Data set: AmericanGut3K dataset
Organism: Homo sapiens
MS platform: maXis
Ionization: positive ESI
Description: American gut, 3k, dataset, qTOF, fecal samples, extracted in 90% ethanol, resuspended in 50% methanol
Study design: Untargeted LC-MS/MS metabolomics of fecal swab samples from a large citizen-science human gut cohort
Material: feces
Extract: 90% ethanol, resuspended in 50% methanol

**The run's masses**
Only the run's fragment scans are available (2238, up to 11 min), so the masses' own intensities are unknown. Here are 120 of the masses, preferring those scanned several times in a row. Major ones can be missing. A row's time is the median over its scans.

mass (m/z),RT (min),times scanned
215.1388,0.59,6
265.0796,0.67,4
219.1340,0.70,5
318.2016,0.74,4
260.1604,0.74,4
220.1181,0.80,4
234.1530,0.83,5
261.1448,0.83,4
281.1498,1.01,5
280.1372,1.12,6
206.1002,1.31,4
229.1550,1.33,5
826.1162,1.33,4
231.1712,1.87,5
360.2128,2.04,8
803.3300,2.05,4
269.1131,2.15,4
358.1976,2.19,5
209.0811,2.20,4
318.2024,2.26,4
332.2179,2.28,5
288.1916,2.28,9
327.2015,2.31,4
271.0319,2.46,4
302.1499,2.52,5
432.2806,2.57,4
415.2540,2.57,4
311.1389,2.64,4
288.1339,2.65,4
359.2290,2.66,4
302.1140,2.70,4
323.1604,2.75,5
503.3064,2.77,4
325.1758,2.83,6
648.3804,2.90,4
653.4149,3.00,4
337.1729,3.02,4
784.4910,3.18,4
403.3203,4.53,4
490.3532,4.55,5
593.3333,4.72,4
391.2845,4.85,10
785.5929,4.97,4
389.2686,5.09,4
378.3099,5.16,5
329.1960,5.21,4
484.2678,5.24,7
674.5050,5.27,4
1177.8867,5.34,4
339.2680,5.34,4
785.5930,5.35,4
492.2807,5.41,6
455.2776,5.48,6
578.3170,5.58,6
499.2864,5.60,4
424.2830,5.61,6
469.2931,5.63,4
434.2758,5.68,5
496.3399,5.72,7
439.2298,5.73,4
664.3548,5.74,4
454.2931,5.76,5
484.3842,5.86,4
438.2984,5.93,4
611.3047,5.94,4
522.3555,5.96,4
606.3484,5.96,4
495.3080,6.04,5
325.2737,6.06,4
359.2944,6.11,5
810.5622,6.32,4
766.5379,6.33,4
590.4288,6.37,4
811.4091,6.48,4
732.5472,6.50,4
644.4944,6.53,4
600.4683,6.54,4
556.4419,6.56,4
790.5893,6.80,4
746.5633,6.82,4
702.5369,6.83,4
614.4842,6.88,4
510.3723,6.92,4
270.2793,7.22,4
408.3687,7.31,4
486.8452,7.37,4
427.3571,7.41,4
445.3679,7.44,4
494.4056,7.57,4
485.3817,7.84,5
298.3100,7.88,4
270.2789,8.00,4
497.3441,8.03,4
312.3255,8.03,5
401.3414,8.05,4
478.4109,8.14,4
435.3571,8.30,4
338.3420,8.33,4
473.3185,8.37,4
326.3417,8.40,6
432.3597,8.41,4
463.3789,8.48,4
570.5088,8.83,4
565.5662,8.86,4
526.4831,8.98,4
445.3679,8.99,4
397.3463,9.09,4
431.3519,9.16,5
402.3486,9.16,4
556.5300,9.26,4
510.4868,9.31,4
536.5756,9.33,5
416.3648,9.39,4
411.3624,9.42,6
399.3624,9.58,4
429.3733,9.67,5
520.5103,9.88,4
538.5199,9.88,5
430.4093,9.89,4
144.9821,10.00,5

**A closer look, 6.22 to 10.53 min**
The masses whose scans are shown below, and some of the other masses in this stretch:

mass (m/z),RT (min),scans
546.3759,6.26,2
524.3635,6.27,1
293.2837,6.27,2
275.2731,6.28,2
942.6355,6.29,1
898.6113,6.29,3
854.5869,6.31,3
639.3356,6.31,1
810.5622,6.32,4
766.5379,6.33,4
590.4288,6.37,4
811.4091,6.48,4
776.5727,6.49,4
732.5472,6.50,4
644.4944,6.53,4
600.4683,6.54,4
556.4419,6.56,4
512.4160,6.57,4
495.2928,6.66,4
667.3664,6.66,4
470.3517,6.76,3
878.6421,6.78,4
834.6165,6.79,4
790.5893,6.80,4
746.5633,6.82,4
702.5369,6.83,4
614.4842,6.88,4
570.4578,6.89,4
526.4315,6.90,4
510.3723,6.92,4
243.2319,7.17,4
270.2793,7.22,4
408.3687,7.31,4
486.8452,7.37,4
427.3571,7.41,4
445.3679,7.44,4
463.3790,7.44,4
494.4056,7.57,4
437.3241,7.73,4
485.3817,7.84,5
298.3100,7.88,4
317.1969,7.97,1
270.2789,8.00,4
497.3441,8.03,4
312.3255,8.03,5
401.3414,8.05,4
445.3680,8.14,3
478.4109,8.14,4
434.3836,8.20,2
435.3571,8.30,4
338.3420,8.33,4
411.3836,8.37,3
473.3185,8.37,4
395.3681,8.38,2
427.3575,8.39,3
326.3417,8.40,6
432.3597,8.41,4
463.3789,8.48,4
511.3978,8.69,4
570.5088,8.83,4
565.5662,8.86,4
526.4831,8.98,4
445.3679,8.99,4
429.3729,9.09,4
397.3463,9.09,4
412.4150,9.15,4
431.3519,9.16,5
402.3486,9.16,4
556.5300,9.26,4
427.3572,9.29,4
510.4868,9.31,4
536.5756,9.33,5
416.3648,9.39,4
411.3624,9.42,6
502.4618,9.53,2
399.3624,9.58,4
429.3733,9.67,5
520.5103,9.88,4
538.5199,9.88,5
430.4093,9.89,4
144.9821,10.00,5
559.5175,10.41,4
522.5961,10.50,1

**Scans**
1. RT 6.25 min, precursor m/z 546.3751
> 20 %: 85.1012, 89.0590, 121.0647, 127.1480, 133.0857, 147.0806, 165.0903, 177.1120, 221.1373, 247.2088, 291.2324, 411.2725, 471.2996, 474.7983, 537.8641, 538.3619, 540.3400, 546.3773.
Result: Fragments with one fitting formula: 127.1480 C9H19+, 121.0647 C8H9O+, 89.0590 C4H9O2+, 85.1012 C6H13+. Formula: undetermined. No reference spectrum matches.

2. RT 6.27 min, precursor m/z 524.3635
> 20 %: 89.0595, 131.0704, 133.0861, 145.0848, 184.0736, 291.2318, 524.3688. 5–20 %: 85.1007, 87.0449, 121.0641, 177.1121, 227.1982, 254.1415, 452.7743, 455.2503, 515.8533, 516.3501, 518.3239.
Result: Fragments with one fitting formula: 131.0704 C6H11O3+, 89.0595 C4H9O2+, 85.1007 C6H13+. Formula: undetermined. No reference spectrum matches.

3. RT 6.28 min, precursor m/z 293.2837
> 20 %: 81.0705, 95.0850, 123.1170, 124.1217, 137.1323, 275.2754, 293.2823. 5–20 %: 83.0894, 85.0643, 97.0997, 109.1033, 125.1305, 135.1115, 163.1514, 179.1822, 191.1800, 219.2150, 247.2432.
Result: The ion is C20H37O+.

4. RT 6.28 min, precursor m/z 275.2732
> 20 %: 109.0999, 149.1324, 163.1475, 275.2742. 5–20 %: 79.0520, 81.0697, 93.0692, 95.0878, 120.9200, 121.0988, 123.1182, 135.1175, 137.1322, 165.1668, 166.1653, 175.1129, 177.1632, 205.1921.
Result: Ion formula probably C20H35+.

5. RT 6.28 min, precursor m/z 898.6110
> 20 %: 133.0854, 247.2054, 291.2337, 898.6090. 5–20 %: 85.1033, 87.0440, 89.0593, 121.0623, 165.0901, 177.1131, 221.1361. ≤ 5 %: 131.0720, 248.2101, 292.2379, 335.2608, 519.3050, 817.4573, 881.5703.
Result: Ion formula probably C45H88NO16+. This scan alone may not settle the call. (p = 0.73).
Fragment ions: 87.0440 = C4H7O2+; 89.0593 = C4H9O2+; 165.0901 = C10H13O2+; 247.2054 = C17H27O+; 335.2608 = C24H33N+•; 519.3050 = C25H45NO10+•; 898.6090 = C45H88NO16+ (precursor)
Chance of each structure for C45H84O16 [M+NH4]+: 27% CCCCCCCCCc1ccc(OCCOCCOCCOCCOCCOCCOCCOCCOCCOCCOCCOCCOCCOCCOCCO)cc1; 73% other

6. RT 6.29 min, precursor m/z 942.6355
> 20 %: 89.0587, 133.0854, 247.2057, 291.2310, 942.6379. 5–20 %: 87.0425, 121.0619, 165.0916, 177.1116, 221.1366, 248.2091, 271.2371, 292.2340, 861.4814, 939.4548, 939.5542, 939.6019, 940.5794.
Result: Fragments with one fitting formula: 165.0916 C10H13O2+. Formula: undetermined. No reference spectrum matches.

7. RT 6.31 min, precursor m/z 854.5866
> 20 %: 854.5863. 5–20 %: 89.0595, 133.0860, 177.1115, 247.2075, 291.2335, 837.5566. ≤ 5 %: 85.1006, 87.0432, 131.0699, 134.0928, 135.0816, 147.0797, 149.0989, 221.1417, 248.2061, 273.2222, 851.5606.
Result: [M+NH4]+ of C43H80O15; a weak lead is CCCCCCCCCc1ccc(OCCOCCOCCOCCOCCOCCOCCOCCOCCOCCOCCOCCOCCOCCO)cc1 or something close to it. (p = 0.51).
Fragment ions: 85.1006 = C6H13+; 87.0432 = C4H7O2+; 89.0595 = C4H9O2+; 131.0699 = C6H11O3+; 147.0797 = C10H11O+; 221.1417 = C13H19NO2+•; 273.2222 = C19H29O+; 837.5566 = C43H81O15+ (NH3 lost); 854.5863 = C43H84NO15+ (precursor)
Chance of each structure for C43H80O15 [M+NH4]+: 41% CCCCCCCCCc1ccc(OCCOCCOCCOCCOCCOCCOCCOCCOCCOCCOCCOCCOCCOCCO)cc1; 19% CCCCCCC(C)(C)c1ccc(OCCOCCOCCOCCOCCOCCOCCOCCOCCOCCOCCOCCOCCOCCO)cc1; 40% other

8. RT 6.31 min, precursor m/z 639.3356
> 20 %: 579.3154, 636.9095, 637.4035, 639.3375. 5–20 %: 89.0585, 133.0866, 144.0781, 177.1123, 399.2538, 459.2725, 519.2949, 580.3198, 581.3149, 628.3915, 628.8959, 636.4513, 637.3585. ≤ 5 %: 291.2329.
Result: Ion formula probably C31H52NaO12+. This scan alone may not settle the call.

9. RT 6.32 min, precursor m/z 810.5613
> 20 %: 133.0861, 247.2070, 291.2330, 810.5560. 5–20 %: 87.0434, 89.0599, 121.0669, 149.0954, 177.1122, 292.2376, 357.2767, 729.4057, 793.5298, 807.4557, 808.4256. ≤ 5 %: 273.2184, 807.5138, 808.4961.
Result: Ion formula probably C41H80NO14+. This scan alone may not settle the call.

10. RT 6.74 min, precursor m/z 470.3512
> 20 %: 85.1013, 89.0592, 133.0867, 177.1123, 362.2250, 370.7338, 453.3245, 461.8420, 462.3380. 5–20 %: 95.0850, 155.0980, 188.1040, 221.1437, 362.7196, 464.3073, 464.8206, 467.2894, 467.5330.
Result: Mass differences fit NH3 to 453.3245. Fragments with one fitting formula: 95.0850 C7H11+, 89.0592 C4H9O2+, 85.1013 C6H13+. Formula: undetermined. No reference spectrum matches.

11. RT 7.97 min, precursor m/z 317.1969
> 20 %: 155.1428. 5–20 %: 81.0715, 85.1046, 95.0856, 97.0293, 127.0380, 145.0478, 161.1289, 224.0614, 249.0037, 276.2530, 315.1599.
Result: Fragments with one fitting formula: 161.1289 C7H17N2O2+, 155.1428 C10H19O+, 95.0856 C7H11+. Tentative formulas, best first: C17H25N4O2+ 0.15. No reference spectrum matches.

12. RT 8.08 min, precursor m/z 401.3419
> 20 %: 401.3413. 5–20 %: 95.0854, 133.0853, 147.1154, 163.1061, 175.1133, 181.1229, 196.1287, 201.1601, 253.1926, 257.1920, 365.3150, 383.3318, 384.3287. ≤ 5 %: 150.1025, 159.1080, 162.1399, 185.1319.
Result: The ion is C27H45O2+.

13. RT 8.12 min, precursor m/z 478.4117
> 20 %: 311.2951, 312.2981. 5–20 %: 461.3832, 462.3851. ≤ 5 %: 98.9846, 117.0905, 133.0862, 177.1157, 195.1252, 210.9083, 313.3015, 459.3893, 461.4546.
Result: The ion is C26H56NO6+. Much of the strong signal is not assigned to this ion.

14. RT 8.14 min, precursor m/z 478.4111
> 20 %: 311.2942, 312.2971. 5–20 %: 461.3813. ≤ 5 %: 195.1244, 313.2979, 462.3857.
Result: The ion is C26H56NO6+. Much of the strong signal is not assigned to this ion.

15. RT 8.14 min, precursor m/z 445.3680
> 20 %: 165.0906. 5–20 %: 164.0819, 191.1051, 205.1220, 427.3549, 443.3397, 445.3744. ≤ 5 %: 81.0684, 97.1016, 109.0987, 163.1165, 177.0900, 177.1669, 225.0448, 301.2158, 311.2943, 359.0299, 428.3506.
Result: Likely formula C29H48O3 ([M+H]+, ion C29H49O3+). This scan alone may not settle the call. (p = 0.74).
Fragment ions: 97.1016 = C7H13+; 165.0906 = C10H13O2+; 205.1220 = C13H17O2+; 311.2943 = C20H39O2+; 427.3549 = C29H47O2+ (H2O lost)

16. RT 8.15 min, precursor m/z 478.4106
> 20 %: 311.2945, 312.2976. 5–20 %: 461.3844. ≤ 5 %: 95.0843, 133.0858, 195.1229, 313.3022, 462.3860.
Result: The ion is C26H56NO6+. Much of the strong signal is not assigned to this ion.

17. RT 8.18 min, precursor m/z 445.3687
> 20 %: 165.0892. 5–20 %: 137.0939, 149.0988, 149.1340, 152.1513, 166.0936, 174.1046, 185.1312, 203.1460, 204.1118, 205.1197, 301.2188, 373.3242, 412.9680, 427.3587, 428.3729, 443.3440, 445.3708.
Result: Ion formula probably C29H49O3+. Much of the strong signal is not assigned to this ion.

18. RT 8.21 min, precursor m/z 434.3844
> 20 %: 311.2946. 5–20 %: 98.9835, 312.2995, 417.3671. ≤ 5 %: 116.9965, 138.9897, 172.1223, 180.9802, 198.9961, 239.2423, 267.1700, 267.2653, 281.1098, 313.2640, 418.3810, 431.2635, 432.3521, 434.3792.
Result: The ion is C24H52NO5+. Much of the strong signal is not assigned to this ion.

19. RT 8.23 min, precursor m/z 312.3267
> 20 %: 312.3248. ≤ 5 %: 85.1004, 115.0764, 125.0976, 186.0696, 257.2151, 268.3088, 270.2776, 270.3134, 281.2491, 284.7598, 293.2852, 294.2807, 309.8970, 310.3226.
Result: The ion is C20H42NO+. This scan alone may not settle the call.

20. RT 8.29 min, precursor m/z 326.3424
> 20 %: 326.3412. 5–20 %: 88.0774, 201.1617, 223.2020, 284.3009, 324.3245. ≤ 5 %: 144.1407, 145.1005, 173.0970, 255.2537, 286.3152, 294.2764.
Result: Ion formula probably C21H44NO+. This scan alone may not settle the call.

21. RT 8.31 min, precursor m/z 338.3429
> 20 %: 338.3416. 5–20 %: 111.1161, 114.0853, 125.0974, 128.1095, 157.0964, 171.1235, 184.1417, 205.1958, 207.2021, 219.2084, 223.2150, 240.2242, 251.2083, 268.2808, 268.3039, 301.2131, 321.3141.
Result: Ion formula probably C22H44NO+. This scan alone may not settle the call.

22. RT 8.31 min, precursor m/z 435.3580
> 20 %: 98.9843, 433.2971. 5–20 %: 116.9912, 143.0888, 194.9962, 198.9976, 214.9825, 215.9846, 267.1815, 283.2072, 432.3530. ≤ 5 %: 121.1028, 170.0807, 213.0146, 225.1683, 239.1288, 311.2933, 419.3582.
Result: [M+H]+ of C24H51O4P; best candidate, uncertain: Tris(2-ethylhexyl)phosphate, CCCCC(CC)COP(=O)(OCC(CC)CCCC)OCC(CC)CCCC. (p = 0.53). Class: Organic phosphoric acids and derivatives. This scan alone may not settle the call.
Fragment ions: 98.9843 = H4O4P+
Chance of each structure for C24H51O4P [M+H]+: 53% Tris(2-ethylhexyl)phosphate, CCCCC(CC)COP(=O)(OCC(CC)CCCC)OCC(CC)CCCC; 5% didodecyl hydrogen phosphate, CCCCCCCCCCCCOP(=O)(O)OCCCCCCCCCCCC; 42% other

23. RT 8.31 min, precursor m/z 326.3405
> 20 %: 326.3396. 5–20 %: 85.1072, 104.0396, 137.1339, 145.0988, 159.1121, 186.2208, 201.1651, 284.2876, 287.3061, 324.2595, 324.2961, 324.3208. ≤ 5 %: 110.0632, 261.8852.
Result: Ion formula probably C21H44NO+. This scan alone may not settle the call.

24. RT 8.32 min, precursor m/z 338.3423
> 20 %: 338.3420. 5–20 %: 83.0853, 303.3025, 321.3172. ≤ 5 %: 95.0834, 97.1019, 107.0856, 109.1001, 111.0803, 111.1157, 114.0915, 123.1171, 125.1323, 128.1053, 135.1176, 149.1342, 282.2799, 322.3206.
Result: The ion is C22H44NO+.

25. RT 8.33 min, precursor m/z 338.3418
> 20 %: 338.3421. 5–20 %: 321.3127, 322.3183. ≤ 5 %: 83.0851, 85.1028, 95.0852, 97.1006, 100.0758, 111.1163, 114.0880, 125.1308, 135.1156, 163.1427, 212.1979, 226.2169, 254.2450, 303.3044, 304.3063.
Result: The ion is C22H44NO+.

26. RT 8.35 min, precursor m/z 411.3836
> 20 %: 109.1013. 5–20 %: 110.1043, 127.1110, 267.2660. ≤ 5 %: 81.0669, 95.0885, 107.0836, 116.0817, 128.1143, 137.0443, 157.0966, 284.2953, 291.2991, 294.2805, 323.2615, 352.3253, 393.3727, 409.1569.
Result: Likely formula C26H50O3 ([M+H]+, ion C26H51O3+). This scan alone may not settle the call. (p = 0.72).
Fragment ions: 109.1013 = C8H13+; 127.1110 = C8H15O+; 393.3727 = C26H49O2+ (H2O lost)

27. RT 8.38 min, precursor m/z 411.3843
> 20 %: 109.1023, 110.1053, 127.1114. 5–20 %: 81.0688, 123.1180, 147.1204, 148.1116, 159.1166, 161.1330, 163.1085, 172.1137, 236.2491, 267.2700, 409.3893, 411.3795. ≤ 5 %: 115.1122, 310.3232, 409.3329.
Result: The ion is C26H51O3+. This scan alone may not settle the call.

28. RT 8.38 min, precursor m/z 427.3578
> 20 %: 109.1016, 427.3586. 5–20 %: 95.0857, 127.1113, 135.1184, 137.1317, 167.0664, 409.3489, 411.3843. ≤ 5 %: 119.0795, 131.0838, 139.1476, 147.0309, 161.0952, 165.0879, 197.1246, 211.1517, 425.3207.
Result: Likely formula C29H46O2 ([M+H]+, ion C29H47O2+). (p = 0.79).
Fragment ions: 95.0857 = C7H11+; 109.1016 = C8H13+; 127.1113 = C8H15O+; 137.1317 = C10H17+; 139.1476 = C10H19+; 161.0952 = C11H13O+; 427.3586 = C29H47O2+ (precursor)
Chance of each structure for C29H46O2 [M+H]+: 21% Cholesta-3,5-dien-3-ol acetate, CC(=O)OC1=CC2=CCC3C(CCC4(C)C(C(C)CCCC(C)C)CCC34)C2(C)CC1; 10% CC(=CCCC(C)C1CCC2C3CC=C4C(C)(C)C(=O)CCC4(C)C3CCC12C)CO; 4% CC(C)CCCC(C)C1CCC2C3CC=C4CC5OC(=O)CC5CC4(C)C3CCC12C; 65% other

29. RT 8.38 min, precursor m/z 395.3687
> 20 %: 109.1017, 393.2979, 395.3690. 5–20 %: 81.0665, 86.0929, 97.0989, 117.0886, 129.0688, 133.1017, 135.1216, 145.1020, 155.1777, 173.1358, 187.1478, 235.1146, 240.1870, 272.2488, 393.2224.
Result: The ion is C29H47+. This scan alone may not settle the call.

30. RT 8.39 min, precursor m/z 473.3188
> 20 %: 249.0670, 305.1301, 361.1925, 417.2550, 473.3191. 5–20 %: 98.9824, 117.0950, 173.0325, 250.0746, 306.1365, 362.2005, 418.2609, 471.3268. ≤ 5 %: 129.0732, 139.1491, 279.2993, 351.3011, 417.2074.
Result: Likely formula C29H45O3P ([M+H]+, ion C29H46O3P+). (p = 0.90). Class: Benzene and substituted derivatives.
Fragment ions: 249.0670 = C13H14O3P+; 305.1301 = C17H22O3P+; 306.1365 = C17H23O3P+•; 361.1925 = C21H30O3P+; 362.2005 = C21H31O3P+•; 417.2550 = C25H38O3P+ (C4H8 lost); 473.3191 = C29H46O3P+ (precursor)
Chance of each structure for C29H45O3P [M+H]+: 25% CC(C)(C)c1ccc(OP(C)(=O)Oc2ccc(C(C)(C)C)cc2C(C)(C)C)c(C(C)(C)C)c1; 14% bis(2,4-ditert-butylphenyl) methyl phosphite, COP(Oc1ccc(C(C)(C)C)cc1C(C)(C)C)Oc1ccc(C(C)(C)C)cc1C(C)(C)C; 11% Cc1cc(C(C)(C)C)c(OP(O)Oc2ccc(C(C)(C)C)cc2C(C)(C)C)c(C(C)(C)C)c1; 50% other

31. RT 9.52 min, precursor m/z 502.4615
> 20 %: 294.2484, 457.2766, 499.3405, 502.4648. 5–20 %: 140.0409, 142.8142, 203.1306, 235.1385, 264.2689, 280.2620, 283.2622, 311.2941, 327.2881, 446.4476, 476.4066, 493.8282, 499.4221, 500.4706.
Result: Level 3: Cer 18:1;O2/15:2 | C33H61NO3 | [M+H-H2O]+. Double-bond positions are not determined.
Fragment ions: 203.1306 = C13H17NO+•; 264.2689 = C18H34N+; 283.2622 = C18H35O2+; 311.2941 = C20H39O2+; 502.4648 = C33H60NO2+ (precursor)

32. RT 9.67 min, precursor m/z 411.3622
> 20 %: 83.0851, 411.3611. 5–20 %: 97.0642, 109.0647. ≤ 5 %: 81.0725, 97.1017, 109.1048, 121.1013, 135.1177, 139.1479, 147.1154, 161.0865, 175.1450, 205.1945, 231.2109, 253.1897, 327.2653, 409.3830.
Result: Likely formula C29H46O ([M+H]+, ion C29H47O+). (p = 0.93). Class: Steroids and steroid derivatives.
Fragment ions: 83.0851 = C6H11+; 97.0642 = C6H9O+; 97.1017 = C7H13+; 109.0647 = C7H9O+; 121.1013 = C9H13+; 135.1177 = C10H15+; 139.1479 = C10H19+; 205.1945 = C15H25+; 231.2109 = C17H27+; 411.3611 = C29H47O+ (precursor)
Chance of each structure for C29H46O [M+H]+: 49% Stigmasta-4,22-dien-3-one, CCC(C=CC(C)C1CCC2C3CCC4=CC(=O)CCC4(C)C3CCC12C)C(C)C; 4% C=C(C)C(C)(C)CCC(C)C1CCC2C3CCC4=CC(=O)CCC4(C)C3CCC12C; 4% CCC(=CCC(C)C)C(C)C1CCC2C3CCC4=CC(=O)CCC4(C)C3CCC12C; 43% other

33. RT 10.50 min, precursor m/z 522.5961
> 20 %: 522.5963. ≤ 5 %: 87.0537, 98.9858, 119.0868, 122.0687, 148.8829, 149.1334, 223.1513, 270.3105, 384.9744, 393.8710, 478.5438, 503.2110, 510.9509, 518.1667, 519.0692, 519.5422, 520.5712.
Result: The ion is C36H76N+. This scan alone may not settle the call.

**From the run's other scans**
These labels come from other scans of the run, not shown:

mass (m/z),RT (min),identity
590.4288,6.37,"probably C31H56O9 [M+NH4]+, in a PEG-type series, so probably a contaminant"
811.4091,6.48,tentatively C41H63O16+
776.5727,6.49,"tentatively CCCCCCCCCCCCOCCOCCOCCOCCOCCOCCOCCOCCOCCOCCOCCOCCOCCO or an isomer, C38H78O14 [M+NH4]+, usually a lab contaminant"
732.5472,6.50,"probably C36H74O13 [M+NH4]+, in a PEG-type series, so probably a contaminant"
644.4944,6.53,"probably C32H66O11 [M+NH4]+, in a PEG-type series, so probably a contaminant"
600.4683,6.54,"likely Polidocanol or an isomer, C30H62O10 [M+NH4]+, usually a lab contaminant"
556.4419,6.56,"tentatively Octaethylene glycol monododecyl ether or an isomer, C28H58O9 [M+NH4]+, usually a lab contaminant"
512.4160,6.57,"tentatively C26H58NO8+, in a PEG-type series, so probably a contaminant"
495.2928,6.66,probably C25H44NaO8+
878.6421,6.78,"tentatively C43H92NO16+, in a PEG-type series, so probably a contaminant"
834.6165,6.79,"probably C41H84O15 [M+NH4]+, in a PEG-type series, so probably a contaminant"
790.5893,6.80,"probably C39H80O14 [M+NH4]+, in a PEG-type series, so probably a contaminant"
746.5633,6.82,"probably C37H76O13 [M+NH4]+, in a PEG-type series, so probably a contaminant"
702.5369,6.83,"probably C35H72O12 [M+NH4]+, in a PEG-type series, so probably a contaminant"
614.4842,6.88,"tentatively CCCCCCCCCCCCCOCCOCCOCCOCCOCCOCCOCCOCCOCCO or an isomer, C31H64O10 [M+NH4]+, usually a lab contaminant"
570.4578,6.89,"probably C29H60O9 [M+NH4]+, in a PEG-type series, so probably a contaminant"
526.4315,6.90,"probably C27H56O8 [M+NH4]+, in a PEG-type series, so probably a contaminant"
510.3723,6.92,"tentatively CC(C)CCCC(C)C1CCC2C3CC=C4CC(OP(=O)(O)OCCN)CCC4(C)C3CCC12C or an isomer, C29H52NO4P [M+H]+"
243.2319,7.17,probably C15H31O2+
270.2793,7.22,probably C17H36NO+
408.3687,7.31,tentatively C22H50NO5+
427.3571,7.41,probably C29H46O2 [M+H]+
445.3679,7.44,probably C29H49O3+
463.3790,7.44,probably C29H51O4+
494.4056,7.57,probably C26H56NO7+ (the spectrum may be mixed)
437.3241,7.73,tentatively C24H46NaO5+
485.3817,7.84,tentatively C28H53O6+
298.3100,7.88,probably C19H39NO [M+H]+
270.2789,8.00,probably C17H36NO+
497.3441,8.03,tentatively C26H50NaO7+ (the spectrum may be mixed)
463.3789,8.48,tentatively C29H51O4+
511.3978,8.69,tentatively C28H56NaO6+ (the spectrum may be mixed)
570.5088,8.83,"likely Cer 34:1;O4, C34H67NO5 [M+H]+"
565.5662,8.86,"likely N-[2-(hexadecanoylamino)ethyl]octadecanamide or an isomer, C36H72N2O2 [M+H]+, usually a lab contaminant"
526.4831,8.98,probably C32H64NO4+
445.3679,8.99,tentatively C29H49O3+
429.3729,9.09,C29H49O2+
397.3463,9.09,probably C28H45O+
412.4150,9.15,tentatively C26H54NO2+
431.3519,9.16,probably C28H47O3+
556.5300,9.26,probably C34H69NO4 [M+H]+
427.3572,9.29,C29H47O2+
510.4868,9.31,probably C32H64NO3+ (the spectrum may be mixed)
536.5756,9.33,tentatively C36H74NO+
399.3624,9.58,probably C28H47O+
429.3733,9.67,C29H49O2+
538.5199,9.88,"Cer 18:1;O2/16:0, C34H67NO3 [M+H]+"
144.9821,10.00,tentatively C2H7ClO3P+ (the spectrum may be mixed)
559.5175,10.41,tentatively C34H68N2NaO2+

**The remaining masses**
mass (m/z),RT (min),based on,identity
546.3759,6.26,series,"likely an ethoxylated polymer, in a series 44.026 Da apart in neutral mass"
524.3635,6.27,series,"likely an ethoxylated polymer, in a series 44.026 Da apart in neutral mass"
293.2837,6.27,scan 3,probably C20H37O+
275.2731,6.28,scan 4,tentatively C20H35+
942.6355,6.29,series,"likely an ethoxylated polymer, in a series 44.026 Da apart in neutral mass"
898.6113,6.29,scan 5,"tentatively C45H88NO16+, in a PEG-type series, so probably a contaminant"
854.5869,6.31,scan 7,"tentatively CCCCCCCCCc1ccc(OCCOCCOCCOCCOCCOCCOCCOCCOCCOCCOCCOCCOCCOCCO)cc1 or an isomer, C43H80O15 [M+NH4]+, usually a lab contaminant"
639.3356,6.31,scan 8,tentatively C31H52NaO12+
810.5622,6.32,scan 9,"tentatively C41H80NO14+, in a PEG-type series, so probably a contaminant"
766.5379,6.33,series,"likely an ethoxylated polymer, in a series 44.026 Da apart in neutral mass"
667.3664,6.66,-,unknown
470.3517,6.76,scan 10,unknown
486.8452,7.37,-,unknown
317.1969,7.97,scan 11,unknown
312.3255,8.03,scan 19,probably C20H42NO+
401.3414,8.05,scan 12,probably C27H45O2+
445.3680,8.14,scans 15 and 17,probably C29H48O3 [M+H]+
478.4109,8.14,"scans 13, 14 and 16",probably C26H56NO6+ (the spectrum may be mixed)
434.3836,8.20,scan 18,probably C24H52NO5+ (the spectrum may be mixed)
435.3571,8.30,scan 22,"tentatively Tris(2-ethylhexyl)phosphate, C24H51O4P [M+H]+, usually a lab contaminant"
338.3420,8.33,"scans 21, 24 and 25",tentatively C22H44NO+
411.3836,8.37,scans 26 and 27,probably C26H50O3 [M+H]+
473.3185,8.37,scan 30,probably C29H45O3P [M+H]+
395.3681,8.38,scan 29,probably C29H47+
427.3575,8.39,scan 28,probably C29H46O2 [M+H]+
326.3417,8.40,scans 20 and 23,tentatively C21H44NO+
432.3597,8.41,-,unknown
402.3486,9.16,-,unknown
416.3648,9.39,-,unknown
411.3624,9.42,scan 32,probably C29H46O [M+H]+
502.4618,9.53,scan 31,"Cer 18:1;O2/15:2, C33H61NO3 [M+H-H2O]+"
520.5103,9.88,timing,probably [M+H-H2O]+ of the molecule that gives 538.5199 (Cer 18:1;O2/16:0)
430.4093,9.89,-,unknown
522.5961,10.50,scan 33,probably C36H76N+

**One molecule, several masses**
- At 9.88 min, 2 masses probably come from one molecule, Cer 18:1;O2/16:0 (C34H67NO3): 538.5199 [M+H]+ and 520.5103 [M+H-H2O]+.